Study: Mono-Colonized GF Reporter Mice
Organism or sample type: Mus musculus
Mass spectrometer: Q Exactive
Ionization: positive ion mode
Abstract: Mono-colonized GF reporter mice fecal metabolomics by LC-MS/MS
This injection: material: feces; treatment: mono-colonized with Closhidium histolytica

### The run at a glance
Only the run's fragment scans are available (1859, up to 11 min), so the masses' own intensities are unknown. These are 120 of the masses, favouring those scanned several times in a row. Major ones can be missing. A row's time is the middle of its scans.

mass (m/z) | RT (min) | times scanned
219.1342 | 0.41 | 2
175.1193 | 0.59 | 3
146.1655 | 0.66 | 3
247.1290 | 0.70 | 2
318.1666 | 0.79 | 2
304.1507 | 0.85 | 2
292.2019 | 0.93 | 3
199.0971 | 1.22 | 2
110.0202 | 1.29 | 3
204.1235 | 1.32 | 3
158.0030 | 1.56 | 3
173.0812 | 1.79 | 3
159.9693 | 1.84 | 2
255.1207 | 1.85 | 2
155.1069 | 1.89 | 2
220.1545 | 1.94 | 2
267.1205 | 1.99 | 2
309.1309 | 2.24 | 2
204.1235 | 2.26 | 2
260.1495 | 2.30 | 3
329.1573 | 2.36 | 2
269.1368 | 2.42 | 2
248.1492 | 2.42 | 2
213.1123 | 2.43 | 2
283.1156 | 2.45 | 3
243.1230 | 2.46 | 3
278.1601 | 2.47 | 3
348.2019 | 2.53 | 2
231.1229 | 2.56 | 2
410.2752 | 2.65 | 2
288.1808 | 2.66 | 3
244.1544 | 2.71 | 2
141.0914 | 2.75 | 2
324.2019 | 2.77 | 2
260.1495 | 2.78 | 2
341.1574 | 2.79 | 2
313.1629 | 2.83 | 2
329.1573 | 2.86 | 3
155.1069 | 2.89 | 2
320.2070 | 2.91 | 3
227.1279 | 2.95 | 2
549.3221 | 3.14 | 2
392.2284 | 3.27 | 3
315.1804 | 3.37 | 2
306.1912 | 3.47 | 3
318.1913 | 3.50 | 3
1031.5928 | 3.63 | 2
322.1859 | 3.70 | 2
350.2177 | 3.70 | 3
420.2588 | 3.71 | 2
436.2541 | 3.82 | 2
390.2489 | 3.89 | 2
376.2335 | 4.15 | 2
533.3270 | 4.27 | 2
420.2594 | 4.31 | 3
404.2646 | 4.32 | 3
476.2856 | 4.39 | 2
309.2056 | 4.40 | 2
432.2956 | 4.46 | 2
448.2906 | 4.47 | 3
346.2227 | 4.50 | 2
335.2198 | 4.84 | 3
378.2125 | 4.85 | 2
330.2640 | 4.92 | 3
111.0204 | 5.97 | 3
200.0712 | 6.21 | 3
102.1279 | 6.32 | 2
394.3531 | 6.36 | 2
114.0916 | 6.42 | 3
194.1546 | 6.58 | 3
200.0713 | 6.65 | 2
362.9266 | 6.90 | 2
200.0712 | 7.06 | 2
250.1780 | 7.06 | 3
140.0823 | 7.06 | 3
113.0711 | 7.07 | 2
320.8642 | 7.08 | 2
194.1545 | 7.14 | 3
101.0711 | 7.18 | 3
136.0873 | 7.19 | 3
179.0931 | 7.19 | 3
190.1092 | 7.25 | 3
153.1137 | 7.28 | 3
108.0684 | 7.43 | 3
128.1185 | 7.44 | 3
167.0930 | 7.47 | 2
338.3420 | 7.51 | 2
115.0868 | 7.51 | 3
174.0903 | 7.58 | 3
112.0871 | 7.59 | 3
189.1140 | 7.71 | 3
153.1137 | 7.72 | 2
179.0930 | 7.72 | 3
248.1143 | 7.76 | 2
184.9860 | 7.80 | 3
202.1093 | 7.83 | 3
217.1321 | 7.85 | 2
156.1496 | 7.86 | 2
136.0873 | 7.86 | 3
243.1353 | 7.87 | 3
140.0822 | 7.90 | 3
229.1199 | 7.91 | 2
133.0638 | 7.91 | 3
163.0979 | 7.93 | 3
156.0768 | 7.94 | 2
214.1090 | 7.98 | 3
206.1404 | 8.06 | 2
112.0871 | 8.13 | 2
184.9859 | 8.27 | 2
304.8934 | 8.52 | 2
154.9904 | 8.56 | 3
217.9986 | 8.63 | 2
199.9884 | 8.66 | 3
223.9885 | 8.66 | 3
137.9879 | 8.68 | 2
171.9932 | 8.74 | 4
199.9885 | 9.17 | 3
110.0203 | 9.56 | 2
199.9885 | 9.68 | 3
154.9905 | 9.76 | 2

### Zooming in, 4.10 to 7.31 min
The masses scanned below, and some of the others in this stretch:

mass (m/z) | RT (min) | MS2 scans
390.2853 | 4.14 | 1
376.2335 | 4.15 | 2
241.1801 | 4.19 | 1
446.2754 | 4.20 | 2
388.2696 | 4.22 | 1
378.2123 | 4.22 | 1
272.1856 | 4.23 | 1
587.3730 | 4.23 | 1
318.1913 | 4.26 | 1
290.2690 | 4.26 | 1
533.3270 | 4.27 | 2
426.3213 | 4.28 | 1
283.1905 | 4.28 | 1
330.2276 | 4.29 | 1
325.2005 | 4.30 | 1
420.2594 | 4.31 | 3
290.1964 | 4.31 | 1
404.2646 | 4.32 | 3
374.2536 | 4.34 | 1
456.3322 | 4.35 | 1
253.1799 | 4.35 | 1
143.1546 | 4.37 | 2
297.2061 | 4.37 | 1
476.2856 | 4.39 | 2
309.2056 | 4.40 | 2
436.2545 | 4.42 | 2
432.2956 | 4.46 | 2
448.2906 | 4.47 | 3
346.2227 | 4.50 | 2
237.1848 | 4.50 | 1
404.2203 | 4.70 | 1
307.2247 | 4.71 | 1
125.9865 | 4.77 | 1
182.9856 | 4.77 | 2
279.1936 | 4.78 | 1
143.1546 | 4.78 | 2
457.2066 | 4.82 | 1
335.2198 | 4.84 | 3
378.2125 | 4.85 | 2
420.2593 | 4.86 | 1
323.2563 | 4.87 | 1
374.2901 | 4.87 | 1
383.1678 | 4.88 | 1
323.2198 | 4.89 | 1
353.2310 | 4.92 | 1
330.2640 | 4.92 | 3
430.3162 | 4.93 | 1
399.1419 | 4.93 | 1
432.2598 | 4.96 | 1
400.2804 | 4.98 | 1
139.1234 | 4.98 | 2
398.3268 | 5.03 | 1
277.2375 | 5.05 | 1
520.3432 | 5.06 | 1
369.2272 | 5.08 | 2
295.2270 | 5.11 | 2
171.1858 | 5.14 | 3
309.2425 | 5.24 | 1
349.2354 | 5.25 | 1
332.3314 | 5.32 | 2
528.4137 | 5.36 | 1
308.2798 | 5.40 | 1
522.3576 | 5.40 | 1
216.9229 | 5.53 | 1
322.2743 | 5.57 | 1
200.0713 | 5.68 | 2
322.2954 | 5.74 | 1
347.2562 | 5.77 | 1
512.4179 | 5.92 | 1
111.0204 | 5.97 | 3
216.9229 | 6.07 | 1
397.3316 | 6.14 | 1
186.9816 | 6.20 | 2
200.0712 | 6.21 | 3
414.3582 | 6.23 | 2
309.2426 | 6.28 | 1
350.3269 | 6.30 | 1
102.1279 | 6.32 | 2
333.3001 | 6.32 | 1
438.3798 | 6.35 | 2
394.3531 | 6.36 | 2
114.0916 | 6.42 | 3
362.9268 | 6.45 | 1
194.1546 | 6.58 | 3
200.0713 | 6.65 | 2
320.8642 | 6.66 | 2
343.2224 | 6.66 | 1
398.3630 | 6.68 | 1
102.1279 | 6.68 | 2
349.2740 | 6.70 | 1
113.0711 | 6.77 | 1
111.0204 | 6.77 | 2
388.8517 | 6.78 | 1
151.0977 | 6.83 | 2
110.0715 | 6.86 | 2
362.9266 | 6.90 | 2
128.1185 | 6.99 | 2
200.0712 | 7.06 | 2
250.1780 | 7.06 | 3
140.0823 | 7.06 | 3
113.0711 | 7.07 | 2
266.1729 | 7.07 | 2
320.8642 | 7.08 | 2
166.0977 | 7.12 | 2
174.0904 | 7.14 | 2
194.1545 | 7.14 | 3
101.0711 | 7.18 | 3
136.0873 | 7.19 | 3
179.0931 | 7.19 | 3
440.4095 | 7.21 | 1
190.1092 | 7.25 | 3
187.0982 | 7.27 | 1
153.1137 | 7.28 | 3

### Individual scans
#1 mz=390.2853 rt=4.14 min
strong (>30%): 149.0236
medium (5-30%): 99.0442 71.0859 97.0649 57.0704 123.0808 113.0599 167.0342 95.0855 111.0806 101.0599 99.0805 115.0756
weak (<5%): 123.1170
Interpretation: The ion is C20H40NO6+. Another ion of the same compound would help confirm this.

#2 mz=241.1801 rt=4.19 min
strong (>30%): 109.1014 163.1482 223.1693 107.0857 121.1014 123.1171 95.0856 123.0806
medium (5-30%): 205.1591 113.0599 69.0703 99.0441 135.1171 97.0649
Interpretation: Assigned ions: 163.1482 C12H19+, 109.1014 C8H13+. C14H25O3+; most likely C14H24O3 as [M+H]+. No structure assigned.

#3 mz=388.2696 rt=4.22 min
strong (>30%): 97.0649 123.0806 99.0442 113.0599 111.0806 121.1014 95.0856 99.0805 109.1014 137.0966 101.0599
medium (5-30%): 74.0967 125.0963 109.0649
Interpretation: Assigned ions: 113.0599 C6H9O2+, 111.0806 C7H11O+, 99.0805 C6H11O+, 99.0442 C5H7O2+, 97.0649 C6H9O+, 95.0856 C7H11+. The ion is C20H38NO6+.

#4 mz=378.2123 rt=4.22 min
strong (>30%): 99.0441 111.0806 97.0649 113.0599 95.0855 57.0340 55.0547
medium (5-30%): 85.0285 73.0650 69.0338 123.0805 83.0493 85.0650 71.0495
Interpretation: Assigned ions: 111.0806 C7H11O+, 99.0441 C5H7O2+. The ion is C17H32NO8+.
Chance of each structure for C17H28O8 [M+NH4]+:
  23% C(OCC(COCC1CO1)(COCC1CO1)COCC1CO1)C1CO1
  77% something else

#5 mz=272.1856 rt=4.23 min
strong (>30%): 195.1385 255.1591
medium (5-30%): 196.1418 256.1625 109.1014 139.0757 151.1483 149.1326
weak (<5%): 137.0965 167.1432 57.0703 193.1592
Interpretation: Assigned product ions: 255.1591 C14H23O4+, 195.1385 C12H19O2+, 139.0757 C8H11O2+, 109.1014 C8H13+. The ion is C14H26NO4+.

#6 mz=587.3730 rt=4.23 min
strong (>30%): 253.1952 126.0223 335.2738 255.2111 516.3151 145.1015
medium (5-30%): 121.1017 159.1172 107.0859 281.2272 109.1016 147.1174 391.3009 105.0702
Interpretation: Fragments: 516.3151 C30H46NO4S+, 335.2738 C17H39N2O2S+, 255.2111 C19H27+, 253.1952 C19H25+, 145.1015 C11H13+, 126.0223 C2H8NO3S+. C30H55N2O7S+; most likely C30H51NO7S as [M+NH4]+. No structure assigned. Likely class: Steroids and steroid derivatives.

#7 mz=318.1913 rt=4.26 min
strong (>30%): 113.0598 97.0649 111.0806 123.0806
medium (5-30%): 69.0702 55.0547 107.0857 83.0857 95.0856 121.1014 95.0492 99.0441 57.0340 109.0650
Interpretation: Assigned product ions: 113.0598 C6H9O2+, 111.0806 C7H11O+, 107.0857 C8H11+, 97.0649 C6H9O+, 69.0702 C5H9+, 55.0547 C4H7+. The ion is C15H28NO6+.

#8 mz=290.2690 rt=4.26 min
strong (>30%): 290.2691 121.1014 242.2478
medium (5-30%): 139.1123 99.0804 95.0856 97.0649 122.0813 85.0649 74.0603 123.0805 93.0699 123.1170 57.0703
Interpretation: Assigned product ions: 242.2478 C15H32NO+, 139.1123 C9H15O+. Ion formula probably C16H36NO3+.

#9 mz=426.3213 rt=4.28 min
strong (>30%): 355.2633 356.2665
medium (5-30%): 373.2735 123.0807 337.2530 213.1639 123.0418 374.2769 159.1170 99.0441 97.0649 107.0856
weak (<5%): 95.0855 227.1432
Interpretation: Assigned product ions: 373.2735 C24H37O3+, 355.2633 C24H35O2+, 337.2530 C24H33O+, 213.1639 C16H21+. [M+NH4]+ of C24H40O5: cholic acid, CC(CCC(=O)O)C1CCC2C3C(O)CC4CC(O)CCC4(C)C3CC(O)C12C, or an isomer much like it. Likely class: Steroids and steroid derivatives.
Chance of each structure for C24H40O5 [M+NH4]+:
  44% cholic acid, CC(CCC(=O)O)C1CCC2C3C(O)CC4CC(O)CCC4(C)C3CC(O)C12C
  10% Muricholic acid, CC(CCC(=O)O)C1CCC2C3C(O)C(O)C4CC(O)CCC4(C)C3CCC12C
  7% CC(CCC(=O)O)C1C(O)CC2C3C(O)CC4CCCCC4(C)C3CC(O)C21C
  5% CC(CCC(=O)O)C1CC(O)C2C3CCC4CC(O)CCC4(C)C3C(O)CC12C
  4% 1,3,12-Trihydroxycholan-24-oic acid, CC(CCC(=O)O)C1CCC2C3CCC4CC(O)CC(O)C4(C)C3CC(O)C12C
  30% something else

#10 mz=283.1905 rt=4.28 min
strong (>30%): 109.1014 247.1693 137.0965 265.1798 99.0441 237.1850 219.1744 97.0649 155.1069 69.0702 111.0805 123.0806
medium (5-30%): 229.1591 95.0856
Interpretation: Fragment formulas: 247.1693 C16H23O2+, 137.0965 C9H13O+, 109.1014 C8H13+. The ion is C16H27O4+.

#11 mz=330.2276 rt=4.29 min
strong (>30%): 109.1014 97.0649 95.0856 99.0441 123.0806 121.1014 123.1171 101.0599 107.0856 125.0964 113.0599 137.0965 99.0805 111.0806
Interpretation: Assigned ions: 123.1171 C9H15+, 109.1014 C8H13+, 101.0599 C5H9O2+, 99.0441 C5H7O2+, 97.0649 C6H9O+, 95.0856 C7H11+. The ion is C17H32NO5+.

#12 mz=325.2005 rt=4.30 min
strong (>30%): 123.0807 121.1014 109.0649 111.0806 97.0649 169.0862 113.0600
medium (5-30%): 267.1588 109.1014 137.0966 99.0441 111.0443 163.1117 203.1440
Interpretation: Assigned product ions: 267.1588 C15H23O4+, 169.0862 C9H13O3+, 113.0600 C6H9O2+, 111.0806 C7H11O+, 109.0649 C7H9O+, 97.0649 C6H9O+. The ion is C18H29O5+.

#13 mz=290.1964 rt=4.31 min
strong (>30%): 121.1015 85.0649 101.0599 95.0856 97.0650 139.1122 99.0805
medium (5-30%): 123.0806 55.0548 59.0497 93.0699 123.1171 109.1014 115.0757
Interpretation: Fragment formulas: 139.1122 C9H15O+, 101.0599 C5H9O2+, 99.0805 C6H11O+, 97.0650 C6H9O+, 95.0856 C7H11+, 85.0649 C5H9O+. The ion is C14H28NO5+.

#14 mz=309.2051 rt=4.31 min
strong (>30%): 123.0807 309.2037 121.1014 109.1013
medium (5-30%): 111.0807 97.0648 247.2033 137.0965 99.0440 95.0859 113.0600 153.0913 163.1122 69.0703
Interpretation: Peaks explained: 137.0965 C9H13O+, 111.0807 C7H11O+, 109.1013 C8H13+, 99.0440 C5H7O2+, 97.0648 C6H9O+, 95.0859 C7H11+. The ion is C18H29O4+.

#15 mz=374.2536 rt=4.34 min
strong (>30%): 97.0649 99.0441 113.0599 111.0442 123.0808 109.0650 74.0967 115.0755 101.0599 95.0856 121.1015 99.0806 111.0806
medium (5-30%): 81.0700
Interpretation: Peaks explained: 113.0599 C6H9O2+, 111.0442 C6H7O2+, 99.0441 C5H7O2+, 97.0649 C6H9O+. The ion is C19H36NO6+.

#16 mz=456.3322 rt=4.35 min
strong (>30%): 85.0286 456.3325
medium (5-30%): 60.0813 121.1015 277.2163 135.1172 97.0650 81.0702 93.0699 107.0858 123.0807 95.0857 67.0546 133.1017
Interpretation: Fragment formulas: 277.2163 C18H29O2+, 85.0286 C4H5O2+, 60.0813 C3H10N+. Fragments are those of a acylcarnitine. Mass fits CAR 18:2;O2, C25H45NO6, as [M+H]+.

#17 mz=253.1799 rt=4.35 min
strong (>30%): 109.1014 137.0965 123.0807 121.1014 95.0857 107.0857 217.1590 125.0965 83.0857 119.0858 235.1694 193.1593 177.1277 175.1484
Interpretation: Assigned product ions: 137.0965 C9H13O+, 109.1014 C8H13+, 95.0857 C7H11+. The ion is C15H25O3+.

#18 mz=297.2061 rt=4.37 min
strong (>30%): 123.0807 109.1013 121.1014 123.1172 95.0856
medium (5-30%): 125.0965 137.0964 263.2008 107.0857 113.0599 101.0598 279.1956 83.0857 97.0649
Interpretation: Peaks explained: 137.0964 C9H13O+, 125.0965 C8H13O+, 123.1172 C9H15+, 109.1013 C8H13+, 107.0857 C8H11+, 95.0856 C7H11+. The ion is C17H29O4+.

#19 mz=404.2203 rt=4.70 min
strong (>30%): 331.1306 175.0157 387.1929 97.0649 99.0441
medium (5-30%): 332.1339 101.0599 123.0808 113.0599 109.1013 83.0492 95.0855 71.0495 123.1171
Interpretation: Candidate ion formulas, none certain: C19H35NO6P+ 0.10. Small ions: 113.0599 C6H9O2+, 109.1013 C8H13+, 101.0599 C5H9O2+, 99.0441 C5H7O2+, 97.0649 C6H9O+.

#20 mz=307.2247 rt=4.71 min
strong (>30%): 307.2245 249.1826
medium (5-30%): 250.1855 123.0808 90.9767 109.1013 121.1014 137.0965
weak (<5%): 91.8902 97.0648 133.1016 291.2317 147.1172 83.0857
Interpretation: Peaks explained: 249.1826 C14H26NaO2+, 137.0965 C9H13O+, 109.1013 C8H13+, 97.0648 C6H9O+. Ion formula probably C17H32NaO3+.

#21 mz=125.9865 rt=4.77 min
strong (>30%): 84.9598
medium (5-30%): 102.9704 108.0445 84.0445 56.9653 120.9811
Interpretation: Likely calcium adduct ion: CaC3H4NO2+.

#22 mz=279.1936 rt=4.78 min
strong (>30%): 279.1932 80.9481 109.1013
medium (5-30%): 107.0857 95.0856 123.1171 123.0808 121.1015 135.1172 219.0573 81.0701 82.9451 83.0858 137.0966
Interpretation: C15H28NaO3+; most likely C15H28O3 as [M+Na]+. No structure assigned. Another ion of the same compound would help confirm this.

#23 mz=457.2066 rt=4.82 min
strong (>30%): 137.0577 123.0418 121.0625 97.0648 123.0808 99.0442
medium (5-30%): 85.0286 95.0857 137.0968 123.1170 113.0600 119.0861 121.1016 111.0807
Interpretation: Ion formula probably C22H33O10+. The call may need more than this one scan.

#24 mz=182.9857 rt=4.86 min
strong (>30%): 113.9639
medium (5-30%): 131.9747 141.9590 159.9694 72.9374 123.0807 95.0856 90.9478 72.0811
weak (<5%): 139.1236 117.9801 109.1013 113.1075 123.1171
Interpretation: Reads as inorganic or metal-containing ion.

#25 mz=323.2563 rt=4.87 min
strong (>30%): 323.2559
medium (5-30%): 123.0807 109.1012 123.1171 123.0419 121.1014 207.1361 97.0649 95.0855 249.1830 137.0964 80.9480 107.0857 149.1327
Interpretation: Small ions: 123.1171 C9H15+, 109.1012 C8H13+, 107.0857 C8H11+, 97.0649 C6H9O+, 95.0855 C7H11+.

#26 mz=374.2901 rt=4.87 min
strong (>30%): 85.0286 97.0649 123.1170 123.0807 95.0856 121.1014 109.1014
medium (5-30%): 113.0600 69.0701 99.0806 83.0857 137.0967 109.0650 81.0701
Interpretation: Fragments: 123.1170 C9H15+, 97.0649 C6H9O+, 95.0856 C7H11+, 85.0286 C4H5O2+. Level 3: CAR 13:0;O | C20H39NO5 | [M+H]+.

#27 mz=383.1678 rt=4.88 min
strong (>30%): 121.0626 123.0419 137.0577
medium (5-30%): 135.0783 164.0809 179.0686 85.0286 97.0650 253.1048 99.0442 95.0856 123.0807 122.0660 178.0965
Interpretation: Peaks explained: 179.0686 C8H12NaO3+, 137.0577 C6H10NaO2+, 135.0783 C7H12NaO+, 123.0419 C5H8NaO2+, 121.0626 C6H10NaO+, 85.0286 C4H5O2+. C17H28NaO8+; most likely C17H28O8 as [M+Na]+. No structure assigned.

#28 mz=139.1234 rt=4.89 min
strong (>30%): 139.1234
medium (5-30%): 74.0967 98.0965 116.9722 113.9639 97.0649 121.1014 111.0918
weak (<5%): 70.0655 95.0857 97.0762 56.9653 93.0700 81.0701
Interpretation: Ion formula probably C8H15N2+. The call may need more than this one scan.

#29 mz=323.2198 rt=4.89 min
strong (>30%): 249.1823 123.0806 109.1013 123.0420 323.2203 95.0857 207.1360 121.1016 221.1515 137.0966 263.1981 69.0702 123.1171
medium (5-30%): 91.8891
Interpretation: Ion formula probably C17H32NaO4+. Another ion of the same compound would help confirm this.

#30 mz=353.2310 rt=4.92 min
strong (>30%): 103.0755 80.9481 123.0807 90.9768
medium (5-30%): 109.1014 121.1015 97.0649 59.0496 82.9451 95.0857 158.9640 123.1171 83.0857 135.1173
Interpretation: Ion formula probably C20H33O5+. This scan alone may not settle the call.

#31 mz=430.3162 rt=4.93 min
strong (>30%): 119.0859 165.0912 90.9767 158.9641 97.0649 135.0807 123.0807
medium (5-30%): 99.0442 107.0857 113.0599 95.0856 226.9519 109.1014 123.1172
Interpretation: Small ions: 135.0807 C9H11O+, 119.0859 C9H11+, 107.0857 C8H11+, 99.0442 C5H7O2+, 97.0649 C6H9O+.

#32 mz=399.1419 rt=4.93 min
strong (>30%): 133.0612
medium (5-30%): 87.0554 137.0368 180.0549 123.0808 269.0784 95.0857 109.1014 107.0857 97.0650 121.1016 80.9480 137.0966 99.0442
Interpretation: Elutes with scan 27, and together they fit one molecule, C17H28O8, as [M+Na]+ there and [M+K]+ here. The ion is then C17H28KO8+.

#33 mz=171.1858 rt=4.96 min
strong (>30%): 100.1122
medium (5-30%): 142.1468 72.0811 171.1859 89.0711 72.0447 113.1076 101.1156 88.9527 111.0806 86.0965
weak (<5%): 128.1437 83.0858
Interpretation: Fragment formulas: 113.1076 C6H13N2+, 100.1122 C6H14N+, 86.0965 C5H12N+, 72.0811 C4H10N+. C10H23N2+; most likely C10H22N2 as [M+H]+. No structure assigned.
Chance of each structure for C10H22N2 [M+H]+:
  17% N,N,N',N'-tetraethylethene-1,2-diamine, CCN(C=CN(CC)CC)CC
  83% something else

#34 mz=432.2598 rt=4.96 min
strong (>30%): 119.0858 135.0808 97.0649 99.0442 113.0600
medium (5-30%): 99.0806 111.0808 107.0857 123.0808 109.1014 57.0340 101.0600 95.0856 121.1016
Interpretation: Assigned product ions: 135.0808 C9H11O+, 119.0858 C9H11+, 113.0600 C6H9O2+, 99.0806 C6H11O+, 99.0442 C5H7O2+, 97.0649 C6H9O+. Ion formula probably C21H38NO8+.

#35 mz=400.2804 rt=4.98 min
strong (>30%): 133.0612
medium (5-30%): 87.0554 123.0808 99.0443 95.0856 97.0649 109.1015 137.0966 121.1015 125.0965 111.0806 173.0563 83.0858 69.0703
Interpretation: Tentatively CCCCCCCCCCCCCC(=O)NCC(=O)NC(CC(N)=O)C(=O)O or a related isomer (C20H37N3O5, [M+H]+). Likely class: Carboxylic acids and derivatives. This scan alone may not settle the call.
Chance of each structure for C20H37N3O5 [M+H]+:
  39% CCCCCCCCCCCCCC(=O)NCC(=O)NC(CC(N)=O)C(=O)O
  6% CCCCCCCCCCCCCC(=O)NC(CC(N)=O)C(=O)NCC(=O)O (in silico)
  55% something else

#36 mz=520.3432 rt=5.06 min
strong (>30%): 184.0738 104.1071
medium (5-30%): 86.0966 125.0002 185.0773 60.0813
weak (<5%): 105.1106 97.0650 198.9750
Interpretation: Assigned ions: 184.0738 C5H15NO4P+, 104.1071 C5H14NO+. The ion is C26H51NO7P+. Likely class: Glycerophospholipids.

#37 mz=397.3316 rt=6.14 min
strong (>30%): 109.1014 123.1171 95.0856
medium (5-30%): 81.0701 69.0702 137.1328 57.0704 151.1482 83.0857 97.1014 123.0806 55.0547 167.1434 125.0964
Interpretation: Fragment formulas: 123.1171 C9H15+, 109.1014 C8H13+. C24H45O4+; most likely C24H44O4 as [M+H]+. No structure assigned.

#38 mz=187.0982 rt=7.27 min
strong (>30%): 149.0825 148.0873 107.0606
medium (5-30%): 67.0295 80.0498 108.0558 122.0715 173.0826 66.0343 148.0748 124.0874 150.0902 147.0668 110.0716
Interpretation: Assigned ions: 149.0825 C7H9N4+, 148.0873 C8H10N3+, 107.0606 C6H7N2+, 67.0295 C3H3N2+. Ion formula probably C10H11N4+.

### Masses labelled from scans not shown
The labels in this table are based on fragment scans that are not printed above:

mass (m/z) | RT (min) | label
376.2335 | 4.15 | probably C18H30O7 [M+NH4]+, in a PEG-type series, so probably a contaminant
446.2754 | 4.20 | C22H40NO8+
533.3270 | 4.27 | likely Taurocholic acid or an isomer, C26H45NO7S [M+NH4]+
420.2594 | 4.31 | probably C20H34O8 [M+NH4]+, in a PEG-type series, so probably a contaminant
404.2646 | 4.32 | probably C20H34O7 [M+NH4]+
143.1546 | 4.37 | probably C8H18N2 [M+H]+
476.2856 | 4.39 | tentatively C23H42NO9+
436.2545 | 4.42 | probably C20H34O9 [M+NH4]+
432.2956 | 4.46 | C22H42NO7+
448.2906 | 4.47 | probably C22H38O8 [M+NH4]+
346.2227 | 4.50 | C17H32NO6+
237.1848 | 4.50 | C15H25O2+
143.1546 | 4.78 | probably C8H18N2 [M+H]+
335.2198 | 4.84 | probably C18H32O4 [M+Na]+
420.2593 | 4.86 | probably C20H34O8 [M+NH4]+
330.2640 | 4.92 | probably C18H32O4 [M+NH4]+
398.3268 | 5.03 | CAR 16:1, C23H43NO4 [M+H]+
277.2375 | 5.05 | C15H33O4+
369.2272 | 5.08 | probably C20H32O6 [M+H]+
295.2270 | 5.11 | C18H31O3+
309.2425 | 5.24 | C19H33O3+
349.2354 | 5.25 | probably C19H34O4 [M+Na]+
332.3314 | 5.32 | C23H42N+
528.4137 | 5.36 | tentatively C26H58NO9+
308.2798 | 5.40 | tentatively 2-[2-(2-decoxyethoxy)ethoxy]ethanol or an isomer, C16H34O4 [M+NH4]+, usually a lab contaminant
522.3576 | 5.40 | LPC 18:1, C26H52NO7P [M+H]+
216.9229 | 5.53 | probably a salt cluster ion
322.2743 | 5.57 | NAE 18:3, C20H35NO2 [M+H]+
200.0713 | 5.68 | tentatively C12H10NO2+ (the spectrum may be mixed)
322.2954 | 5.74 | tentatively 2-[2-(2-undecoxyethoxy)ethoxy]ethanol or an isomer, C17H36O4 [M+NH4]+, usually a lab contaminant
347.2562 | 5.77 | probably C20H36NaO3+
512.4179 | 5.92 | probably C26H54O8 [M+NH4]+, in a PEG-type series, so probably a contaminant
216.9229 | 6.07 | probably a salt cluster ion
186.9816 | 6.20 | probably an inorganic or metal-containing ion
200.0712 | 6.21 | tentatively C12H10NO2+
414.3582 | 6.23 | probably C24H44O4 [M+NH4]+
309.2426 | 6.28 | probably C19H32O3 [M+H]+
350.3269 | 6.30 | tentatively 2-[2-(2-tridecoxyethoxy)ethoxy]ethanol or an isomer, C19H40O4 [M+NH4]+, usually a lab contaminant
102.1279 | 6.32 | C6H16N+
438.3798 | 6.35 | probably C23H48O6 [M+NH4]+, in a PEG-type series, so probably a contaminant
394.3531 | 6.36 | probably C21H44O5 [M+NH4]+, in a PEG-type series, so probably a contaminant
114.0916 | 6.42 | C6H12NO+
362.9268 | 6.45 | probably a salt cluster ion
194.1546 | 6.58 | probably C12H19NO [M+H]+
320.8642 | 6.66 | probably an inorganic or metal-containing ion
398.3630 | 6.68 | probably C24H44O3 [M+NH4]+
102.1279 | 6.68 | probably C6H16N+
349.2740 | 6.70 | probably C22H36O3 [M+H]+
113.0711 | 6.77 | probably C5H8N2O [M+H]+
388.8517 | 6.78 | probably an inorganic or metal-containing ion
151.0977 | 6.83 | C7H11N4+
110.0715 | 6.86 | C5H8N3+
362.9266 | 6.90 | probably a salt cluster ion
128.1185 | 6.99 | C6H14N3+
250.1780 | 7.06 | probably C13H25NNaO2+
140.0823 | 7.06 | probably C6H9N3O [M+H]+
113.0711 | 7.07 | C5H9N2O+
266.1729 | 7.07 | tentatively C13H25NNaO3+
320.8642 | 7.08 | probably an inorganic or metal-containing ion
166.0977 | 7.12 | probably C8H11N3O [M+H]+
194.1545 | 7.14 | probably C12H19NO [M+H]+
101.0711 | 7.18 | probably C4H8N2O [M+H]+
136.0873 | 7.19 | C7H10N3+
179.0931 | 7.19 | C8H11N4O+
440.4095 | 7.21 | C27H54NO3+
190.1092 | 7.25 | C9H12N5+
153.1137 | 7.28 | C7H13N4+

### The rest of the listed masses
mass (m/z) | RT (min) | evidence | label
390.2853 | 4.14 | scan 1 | probably C20H40NO6+
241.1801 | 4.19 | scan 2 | probably C14H24O3 [M+H]+
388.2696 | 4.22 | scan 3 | C20H38NO6+
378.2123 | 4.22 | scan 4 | C17H32NO8+
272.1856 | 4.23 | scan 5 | C14H26NO4+
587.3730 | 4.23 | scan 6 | probably C30H51NO7S [M+NH4]+
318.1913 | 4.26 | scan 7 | C15H28NO6+
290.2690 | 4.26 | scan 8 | tentatively C16H36NO3+
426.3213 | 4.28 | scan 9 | cholic acid or an isomer, C24H40O5 [M+NH4]+
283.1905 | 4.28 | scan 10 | C16H27O4+
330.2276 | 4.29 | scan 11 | C17H32NO5+
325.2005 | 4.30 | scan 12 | C18H29O5+
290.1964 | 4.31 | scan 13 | C14H28NO5+
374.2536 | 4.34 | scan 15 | C19H36NO6+
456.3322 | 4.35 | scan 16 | CAR 18:2;O2, C25H45NO6 [M+H]+
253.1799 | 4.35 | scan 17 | C15H25O3+
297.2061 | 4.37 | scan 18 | C17H29O4+
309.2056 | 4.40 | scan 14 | C18H29O4+
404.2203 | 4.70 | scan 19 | not assigned
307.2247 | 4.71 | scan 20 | tentatively C17H32NaO3+
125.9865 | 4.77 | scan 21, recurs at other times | probably a calcium adduct ion (perhaps background, or a peak's tail)
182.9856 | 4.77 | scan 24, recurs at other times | probably an inorganic or metal-containing ion (perhaps background, or a peak's tail)
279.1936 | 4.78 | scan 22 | probably C15H28O3 [M+Na]+
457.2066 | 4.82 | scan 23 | tentatively C22H33O10+
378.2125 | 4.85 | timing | probably [M+NH4]+ of the molecule that gives 383.1678 (C17H28O8)
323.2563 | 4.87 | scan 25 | not assigned
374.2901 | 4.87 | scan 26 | CAR 13:0;O, C20H39NO5 [M+H]+
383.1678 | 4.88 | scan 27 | probably C17H28O8 [M+Na]+
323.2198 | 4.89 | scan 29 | tentatively C17H32NaO4+
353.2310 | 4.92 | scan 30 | tentatively C20H33O5+
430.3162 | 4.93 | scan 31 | not assigned
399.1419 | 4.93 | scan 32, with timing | probably [M+K]+ of the molecule that gives 383.1678 (C17H28O8)
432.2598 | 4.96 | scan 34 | tentatively C21H38NO8+
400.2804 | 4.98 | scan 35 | tentatively CCCCCCCCCCCCCC(=O)NCC(=O)NC(CC(N)=O)C(=O)O or an isomer, C20H37N3O5 [M+H]+
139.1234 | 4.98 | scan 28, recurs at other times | tentatively C8H15N2+ (perhaps background, or a peak's tail)
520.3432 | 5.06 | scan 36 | C26H51NO7P+
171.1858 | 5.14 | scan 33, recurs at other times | probably C10H22N2 [M+H]+ (perhaps background, or a peak's tail)
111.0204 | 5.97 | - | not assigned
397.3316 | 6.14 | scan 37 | probably C24H44O4 [M+H]+
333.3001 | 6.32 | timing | probably [M+H]+ of the molecule that gives 350.3269 (tentatively 2-[2-(2-tridecoxyethoxy)ethoxy]ethanol or an isomer), usually a lab contaminant
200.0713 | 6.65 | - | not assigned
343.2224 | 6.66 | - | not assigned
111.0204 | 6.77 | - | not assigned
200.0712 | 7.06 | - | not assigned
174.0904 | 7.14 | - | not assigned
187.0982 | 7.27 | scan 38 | tentatively C10H11N4+

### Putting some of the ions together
- At 4.88 min, 3 masses probably come from one molecule, C17H28O8: 383.1678 [M+Na]+, 378.2125 [M+NH4]+ and 399.1419 [M+K]+.
- At 6.30 min, 2 masses probably come from one molecule, tentatively 2-[2-(2-tridecoxyethoxy)ethoxy]ethanol or an isomer (C19H40O4), usually a lab contaminant: 350.3269 [M+NH4]+ and 333.3001 [M+H]+.